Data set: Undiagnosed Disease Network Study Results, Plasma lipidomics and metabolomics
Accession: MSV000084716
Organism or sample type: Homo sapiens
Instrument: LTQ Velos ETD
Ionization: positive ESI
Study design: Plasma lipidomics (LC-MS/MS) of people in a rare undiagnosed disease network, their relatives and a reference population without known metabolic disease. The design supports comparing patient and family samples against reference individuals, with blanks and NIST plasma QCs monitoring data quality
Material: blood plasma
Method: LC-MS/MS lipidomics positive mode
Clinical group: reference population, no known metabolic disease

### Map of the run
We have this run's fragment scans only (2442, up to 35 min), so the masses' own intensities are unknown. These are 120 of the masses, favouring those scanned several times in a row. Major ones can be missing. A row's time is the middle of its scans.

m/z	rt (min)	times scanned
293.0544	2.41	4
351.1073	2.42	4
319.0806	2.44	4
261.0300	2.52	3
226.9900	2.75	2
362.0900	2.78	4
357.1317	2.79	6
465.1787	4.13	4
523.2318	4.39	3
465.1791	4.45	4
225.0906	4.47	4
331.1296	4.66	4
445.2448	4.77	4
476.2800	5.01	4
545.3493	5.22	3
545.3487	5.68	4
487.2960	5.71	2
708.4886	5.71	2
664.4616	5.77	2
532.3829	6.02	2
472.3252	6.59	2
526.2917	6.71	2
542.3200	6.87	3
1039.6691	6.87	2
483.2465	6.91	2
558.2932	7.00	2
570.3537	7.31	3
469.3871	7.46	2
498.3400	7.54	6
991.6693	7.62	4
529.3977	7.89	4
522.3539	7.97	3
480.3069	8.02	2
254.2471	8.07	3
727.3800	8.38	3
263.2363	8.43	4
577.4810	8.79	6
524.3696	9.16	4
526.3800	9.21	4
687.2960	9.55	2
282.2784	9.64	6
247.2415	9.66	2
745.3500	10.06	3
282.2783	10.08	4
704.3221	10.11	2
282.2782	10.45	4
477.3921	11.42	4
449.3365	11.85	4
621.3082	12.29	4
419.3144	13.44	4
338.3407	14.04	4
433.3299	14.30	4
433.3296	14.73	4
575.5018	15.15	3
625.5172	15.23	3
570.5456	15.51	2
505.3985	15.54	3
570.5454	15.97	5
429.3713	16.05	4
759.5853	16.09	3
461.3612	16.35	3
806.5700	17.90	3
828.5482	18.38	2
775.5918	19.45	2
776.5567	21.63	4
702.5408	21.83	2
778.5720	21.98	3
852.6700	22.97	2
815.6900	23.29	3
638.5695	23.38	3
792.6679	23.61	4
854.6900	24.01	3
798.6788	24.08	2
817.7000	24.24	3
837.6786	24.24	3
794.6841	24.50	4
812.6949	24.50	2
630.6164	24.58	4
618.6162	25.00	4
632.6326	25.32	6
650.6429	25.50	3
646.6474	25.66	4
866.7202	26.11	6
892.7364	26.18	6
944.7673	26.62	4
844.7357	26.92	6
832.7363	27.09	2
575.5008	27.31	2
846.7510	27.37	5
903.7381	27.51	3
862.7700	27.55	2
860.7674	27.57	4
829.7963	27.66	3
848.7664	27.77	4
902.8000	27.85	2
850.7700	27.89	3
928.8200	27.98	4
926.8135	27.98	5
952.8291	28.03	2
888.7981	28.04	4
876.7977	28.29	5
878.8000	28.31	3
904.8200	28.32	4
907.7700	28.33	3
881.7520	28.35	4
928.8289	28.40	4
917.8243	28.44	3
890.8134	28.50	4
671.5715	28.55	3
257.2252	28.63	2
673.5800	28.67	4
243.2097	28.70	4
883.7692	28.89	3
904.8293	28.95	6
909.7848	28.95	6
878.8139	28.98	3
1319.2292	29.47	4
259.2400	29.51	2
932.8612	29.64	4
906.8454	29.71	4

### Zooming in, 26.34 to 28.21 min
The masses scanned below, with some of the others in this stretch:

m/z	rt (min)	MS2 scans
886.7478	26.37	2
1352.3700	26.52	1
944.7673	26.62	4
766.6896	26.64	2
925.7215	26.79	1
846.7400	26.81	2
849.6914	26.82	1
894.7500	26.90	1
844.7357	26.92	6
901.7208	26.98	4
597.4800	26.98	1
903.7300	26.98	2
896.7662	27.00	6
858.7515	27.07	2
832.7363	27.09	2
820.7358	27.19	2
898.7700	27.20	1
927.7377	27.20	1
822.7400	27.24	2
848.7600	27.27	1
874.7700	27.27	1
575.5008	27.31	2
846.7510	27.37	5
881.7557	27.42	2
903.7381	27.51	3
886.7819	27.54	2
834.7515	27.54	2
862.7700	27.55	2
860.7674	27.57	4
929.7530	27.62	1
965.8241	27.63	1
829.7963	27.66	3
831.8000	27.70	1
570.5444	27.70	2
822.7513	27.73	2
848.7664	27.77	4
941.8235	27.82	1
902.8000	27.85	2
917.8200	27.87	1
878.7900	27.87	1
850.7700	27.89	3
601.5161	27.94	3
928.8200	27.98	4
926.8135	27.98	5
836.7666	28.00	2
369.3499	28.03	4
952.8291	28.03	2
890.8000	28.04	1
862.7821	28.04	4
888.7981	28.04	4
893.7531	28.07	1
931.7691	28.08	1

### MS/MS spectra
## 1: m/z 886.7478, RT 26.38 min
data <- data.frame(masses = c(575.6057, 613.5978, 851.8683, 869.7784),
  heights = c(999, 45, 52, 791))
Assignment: Best ion formula, uncertain: C55H100NO7+. A better scan would help confirm this.

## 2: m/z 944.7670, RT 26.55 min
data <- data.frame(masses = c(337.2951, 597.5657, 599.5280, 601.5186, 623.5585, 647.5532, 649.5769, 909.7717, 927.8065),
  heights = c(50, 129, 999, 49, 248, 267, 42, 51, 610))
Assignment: Composition C61H102NO6+; not identified further. A better scan would help confirm this.

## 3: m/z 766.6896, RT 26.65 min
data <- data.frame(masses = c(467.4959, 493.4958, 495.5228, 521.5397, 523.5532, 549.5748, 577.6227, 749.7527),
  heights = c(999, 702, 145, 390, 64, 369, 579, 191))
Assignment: Composition C47H92NO6+; not identified further. A better scan would help confirm this.

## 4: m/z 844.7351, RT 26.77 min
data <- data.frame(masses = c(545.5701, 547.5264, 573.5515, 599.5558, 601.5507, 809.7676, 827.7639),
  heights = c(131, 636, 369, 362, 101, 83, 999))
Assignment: Best ion formula, uncertain: C53H98NO6+.

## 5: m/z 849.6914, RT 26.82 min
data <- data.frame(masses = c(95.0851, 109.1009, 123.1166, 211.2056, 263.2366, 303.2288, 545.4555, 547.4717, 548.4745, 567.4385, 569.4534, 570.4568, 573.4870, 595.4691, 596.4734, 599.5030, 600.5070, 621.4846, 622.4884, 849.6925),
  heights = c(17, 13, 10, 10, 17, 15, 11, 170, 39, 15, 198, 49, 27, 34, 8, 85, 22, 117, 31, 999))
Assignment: Best ion formula, uncertain: C53H94NaO6+.
Peak formulas, by exact mass: 849.6925: C53H94NaO6+ precursor | 621.4846: C39H66NaO4+ | 599.5030: C39H67O4+ | 573.4870: C37H65O4+ | 547.4717: C35H63O4+ | 545.4555: C35H61O4+ | 303.2288: C18H32NaO2+ | 263.2366: C18H31O+ | 211.2056: C14H27O+ | 123.1166: C9H15+ | 109.1009: C8H13+ | 95.0851: C7H11+

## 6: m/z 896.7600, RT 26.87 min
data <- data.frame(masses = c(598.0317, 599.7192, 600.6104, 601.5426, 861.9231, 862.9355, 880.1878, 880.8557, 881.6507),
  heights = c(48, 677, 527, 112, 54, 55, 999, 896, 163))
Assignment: Best ion formula, uncertain: C57H100NO6+. What was isolated is the M+2 isotope of that ion.

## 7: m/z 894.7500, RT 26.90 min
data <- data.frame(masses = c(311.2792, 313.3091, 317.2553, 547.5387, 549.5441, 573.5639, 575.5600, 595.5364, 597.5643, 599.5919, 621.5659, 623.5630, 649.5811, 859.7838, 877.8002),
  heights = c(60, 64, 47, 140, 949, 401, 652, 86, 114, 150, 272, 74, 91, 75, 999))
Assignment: Composition C57H100NO6+; not identified further. A better scan would help confirm this.

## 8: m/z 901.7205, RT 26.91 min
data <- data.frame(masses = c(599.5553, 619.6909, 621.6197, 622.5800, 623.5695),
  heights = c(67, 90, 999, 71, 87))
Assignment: Composition C57H98NaO6+; not identified further. A better scan would help confirm this.

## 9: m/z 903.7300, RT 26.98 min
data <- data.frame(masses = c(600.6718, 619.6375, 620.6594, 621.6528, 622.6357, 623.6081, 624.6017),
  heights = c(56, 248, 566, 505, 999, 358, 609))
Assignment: Best ion formula, uncertain: C57H98NaO6+.

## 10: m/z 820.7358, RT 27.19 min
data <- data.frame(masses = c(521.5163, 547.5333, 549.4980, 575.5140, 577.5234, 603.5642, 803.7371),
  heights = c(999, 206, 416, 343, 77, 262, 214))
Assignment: Best ion formula, uncertain: C51H98NO6+. A better scan would help confirm this.

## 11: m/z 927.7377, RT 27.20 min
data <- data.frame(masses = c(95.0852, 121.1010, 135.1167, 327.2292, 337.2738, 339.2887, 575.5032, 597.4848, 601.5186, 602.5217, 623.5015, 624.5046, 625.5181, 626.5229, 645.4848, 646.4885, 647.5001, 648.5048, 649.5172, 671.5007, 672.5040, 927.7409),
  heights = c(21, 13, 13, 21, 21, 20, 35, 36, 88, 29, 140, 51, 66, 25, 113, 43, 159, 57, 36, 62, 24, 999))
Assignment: Best ion formula, uncertain: C59H100NaO6+.
Peak formulas, by exact mass: 927.7409: C59H100NaO6+ precursor | 671.5007: C43H68NaO4+ | 625.5181: C41H69O4+ | 601.5186: C39H69O4+ | 575.5032: C37H67O4+ | 339.2887: C21H39O3+ | 337.2738: C21H37O3+ | 327.2292: C20H32NaO2+ | 135.1167: C10H15+ | 121.1010: C9H13+ | 95.0852: C7H11+

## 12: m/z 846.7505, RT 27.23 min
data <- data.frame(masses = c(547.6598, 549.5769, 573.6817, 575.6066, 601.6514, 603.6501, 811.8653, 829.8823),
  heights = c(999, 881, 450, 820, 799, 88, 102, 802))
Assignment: Composition C53H100NO6+; not identified further. A better scan would help confirm this.

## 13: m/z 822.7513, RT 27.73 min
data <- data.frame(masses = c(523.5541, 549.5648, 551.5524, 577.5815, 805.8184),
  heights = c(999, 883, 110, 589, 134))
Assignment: Best ion formula, uncertain: C51H100NO6+. A better scan would help confirm this.

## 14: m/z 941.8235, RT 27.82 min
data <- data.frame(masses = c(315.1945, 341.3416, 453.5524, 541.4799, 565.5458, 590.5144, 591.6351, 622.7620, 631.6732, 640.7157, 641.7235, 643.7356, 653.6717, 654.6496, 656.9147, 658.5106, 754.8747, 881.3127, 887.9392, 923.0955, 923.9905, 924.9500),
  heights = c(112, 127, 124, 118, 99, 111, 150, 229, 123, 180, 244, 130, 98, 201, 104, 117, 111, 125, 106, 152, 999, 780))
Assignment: Best ion formula, uncertain: C59H109N2O6+. Another ion of the same compound would help confirm this.

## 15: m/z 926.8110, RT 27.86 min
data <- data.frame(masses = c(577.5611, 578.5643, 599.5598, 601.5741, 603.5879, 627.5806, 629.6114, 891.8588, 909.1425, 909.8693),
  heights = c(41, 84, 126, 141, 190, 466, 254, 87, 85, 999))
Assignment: Composition C59H108NO6+; not identified further. A better scan would help confirm this.

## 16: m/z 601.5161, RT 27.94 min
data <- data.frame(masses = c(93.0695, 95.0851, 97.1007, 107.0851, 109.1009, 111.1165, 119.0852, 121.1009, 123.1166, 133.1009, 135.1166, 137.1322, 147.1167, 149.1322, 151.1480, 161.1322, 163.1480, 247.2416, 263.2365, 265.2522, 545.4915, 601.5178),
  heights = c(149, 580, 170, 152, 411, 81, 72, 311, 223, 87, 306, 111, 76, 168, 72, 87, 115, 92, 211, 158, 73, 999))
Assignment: Ion C39H69O4+, likely [M+H-H2O]+ of C39H70O5; structure open.
Peak formulas, by exact mass: 601.5178: C39H69O4+ precursor | 545.4915: C36H65O3+ (loss of C3H4O) | 265.2522: C18H33O+ | 263.2365: C18H31O+ | 247.2416: C18H31+ | 163.1480: C12H19+ | 161.1322: C12H17+ | 151.1480: C11H19+ | 149.1322: C11H17+ | 147.1167: C11H15+ | 137.1322: C10H17+ | 135.1166: C10H15+ | 133.1009: C10H13+ | 123.1166: C9H15+ | 121.1009: C9H13+ | 119.0852: C9H11+ | 111.1165: C8H15+ | 109.1009: C8H13+ | 107.0851: C8H11+ | 97.1007: C7H13+ | 95.0851: C7H11+ | 93.0695: C7H9+

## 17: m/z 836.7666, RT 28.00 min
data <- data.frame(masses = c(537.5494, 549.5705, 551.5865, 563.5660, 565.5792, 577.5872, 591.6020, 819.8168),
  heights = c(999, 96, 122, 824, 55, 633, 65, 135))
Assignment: Best ion formula, uncertain: C52H102NO6+. A better scan would help confirm this.

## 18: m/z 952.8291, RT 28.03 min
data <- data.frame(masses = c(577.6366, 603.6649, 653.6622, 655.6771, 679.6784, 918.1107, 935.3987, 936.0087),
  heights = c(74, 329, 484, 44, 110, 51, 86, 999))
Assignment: Best ion formula, uncertain: C61H110NO6+. Some main peaks are unassigned, so the spectrum may be mixed.

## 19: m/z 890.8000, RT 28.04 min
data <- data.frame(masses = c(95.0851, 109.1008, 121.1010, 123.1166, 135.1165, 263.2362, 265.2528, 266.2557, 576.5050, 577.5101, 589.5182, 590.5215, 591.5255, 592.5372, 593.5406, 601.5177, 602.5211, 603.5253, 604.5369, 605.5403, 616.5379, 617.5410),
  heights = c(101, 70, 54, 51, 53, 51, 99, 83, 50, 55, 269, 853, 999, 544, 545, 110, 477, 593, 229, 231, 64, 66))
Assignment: Fragments with one fitting formula: 135.1165 C10H15+, 123.1166 C9H15+, 121.1010 C9H13+, 109.1008 C8H13+, 95.0851 C7H11+.

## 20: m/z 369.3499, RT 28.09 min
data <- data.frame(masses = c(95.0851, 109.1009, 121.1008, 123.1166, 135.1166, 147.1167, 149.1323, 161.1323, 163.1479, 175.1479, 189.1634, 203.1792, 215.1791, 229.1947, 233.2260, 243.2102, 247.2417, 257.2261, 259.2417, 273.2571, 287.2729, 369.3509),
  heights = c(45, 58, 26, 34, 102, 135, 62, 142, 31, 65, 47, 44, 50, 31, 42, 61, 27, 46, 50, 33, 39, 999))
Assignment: Composition C27H45+; not identified further. Likely class: Steroids and steroid derivatives.
Peak formulas, by exact mass: 369.3509: C27H45+ precursor | 287.2729: C21H35+ (loss of C6H10) | 273.2571: C20H33+ (loss of C7H12) | 259.2417: C19H31+ (loss of C8H14) | 257.2261: C19H29+ (loss of C8H16) | 247.2417: C18H31+ (loss of C9H14) | 243.2102: C18H27+ (loss of C9H18) | 233.2260: C17H29+ (loss of C10H16) | 229.1947: C17H25+ (loss of C10H20) | 215.1791: C16H23+ (loss of C11H22) | 203.1792: C15H23+ (loss of C12H22) | 189.1634: C14H21+ (loss of C13H24) | 175.1479: C13H19+ (loss of C14H26) | 163.1479: C12H19+ | 161.1323: C12H17+ | 149.1323: C11H17+ | 147.1167: C11H15+ | 135.1166: C10H15+ | 123.1166: C9H15+ | 121.1008: C9H13+ | 109.1009: C8H13+ | 95.0851: C7H11+

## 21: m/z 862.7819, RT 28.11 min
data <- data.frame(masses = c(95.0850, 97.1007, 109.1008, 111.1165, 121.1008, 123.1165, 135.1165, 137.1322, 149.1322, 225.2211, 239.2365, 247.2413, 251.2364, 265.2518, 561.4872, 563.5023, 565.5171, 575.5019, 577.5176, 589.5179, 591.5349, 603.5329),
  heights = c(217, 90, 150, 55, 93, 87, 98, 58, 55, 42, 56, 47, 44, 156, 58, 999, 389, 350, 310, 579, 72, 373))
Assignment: triacylglycerol; TG 51:2; C54H100O6; [M+NH4]+.
Peak formulas, by exact mass: 603.5329: C39H71O4+ | 591.5349: C38H71O4+ | 589.5179: C38H69O4+ | 577.5176: C37H69O4+ | 575.5019: C37H67O4+ | 565.5171: C36H69O4+ | 563.5023: C36H67O4+ | 561.4872: C36H65O4+ | 265.2518: C18H33O+ | 251.2364: C17H31O+ | 247.2413: C18H31+ | 239.2365: C16H31O+ | 225.2211: C15H29O+ | 149.1322: C11H17+ | 137.1322: C10H17+ | 135.1165: C10H15+ | 123.1165: C9H15+ | 121.1008: C9H13+ | 111.1165: C8H15+ | 109.1008: C8H13+ | 97.1007: C7H13+ | 95.0850: C7H11+

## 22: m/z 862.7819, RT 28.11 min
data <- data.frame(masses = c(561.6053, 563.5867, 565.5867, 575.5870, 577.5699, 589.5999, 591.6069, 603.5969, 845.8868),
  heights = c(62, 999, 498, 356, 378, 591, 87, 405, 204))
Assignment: Best ion formula, uncertain: C54H104NO6+. A better scan would help confirm this.

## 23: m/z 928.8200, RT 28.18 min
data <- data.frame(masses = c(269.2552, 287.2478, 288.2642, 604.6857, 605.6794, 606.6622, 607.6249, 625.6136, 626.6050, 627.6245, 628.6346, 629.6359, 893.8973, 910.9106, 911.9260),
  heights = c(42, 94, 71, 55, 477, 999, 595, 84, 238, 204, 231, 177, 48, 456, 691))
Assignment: Best ion formula, uncertain: C59H108NO6+. What was isolated is the M+2 isotope of that ion.

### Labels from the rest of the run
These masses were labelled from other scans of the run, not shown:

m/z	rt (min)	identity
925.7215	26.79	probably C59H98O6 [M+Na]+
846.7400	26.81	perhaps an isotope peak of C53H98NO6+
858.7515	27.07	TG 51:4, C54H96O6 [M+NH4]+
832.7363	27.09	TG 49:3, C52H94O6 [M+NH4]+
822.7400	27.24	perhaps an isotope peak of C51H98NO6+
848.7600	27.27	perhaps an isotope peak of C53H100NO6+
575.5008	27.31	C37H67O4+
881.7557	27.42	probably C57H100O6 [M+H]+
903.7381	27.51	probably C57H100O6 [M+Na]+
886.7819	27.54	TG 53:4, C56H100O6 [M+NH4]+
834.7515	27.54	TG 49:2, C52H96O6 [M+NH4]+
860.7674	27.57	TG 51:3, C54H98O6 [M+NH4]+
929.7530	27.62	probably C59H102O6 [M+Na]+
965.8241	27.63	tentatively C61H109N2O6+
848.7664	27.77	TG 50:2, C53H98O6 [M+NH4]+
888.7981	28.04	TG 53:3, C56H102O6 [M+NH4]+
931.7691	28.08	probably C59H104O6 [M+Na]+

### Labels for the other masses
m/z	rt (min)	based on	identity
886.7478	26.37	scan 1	tentatively C55H100NO7+
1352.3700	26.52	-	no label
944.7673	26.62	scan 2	probably C61H102NO6+
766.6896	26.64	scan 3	probably C47H92NO6+
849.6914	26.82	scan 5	tentatively C53H94NaO6+
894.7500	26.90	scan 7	probably C57H100NO6+
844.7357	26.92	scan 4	tentatively C53H98NO6+
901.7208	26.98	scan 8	probably C57H98NaO6+
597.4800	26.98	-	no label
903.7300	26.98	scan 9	perhaps an isotope peak of C57H98NaO6+
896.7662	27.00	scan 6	perhaps an isotope peak of C57H100NO6+
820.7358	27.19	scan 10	tentatively C51H98NO6+
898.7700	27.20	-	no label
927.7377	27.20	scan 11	tentatively C59H100NaO6+
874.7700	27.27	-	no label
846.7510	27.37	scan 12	probably C53H100NO6+
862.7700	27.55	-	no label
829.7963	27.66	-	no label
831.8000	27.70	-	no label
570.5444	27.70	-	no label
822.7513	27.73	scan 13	tentatively C51H100NO6+
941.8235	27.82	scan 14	tentatively C59H109N2O6+
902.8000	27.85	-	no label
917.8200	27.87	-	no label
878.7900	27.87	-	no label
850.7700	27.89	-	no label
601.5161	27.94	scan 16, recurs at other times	probably C39H70O5 [M+H-H2O]+ (perhaps background, or a peak's tail)
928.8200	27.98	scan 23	perhaps an isotope peak of C59H108NO6+
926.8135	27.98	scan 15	probably C59H108NO6+
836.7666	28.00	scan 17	tentatively C52H102NO6+
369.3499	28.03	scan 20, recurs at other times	C27H45+ (perhaps background, or a peak's tail)
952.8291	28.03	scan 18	tentatively C61H110NO6+ (the spectrum may be mixed)
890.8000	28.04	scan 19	no label
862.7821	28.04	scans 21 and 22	TG 51:2, C54H100O6 [M+NH4]+
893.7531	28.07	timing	probably [M+Na]+ of the molecule that gives 888.7981 (TG 53:3)

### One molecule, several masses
- At 28.04 min, 2 masses probably come from one molecule, TG 53:3 (C56H102O6): 888.7981 [M+NH4]+ and 893.7531 [M+Na]+.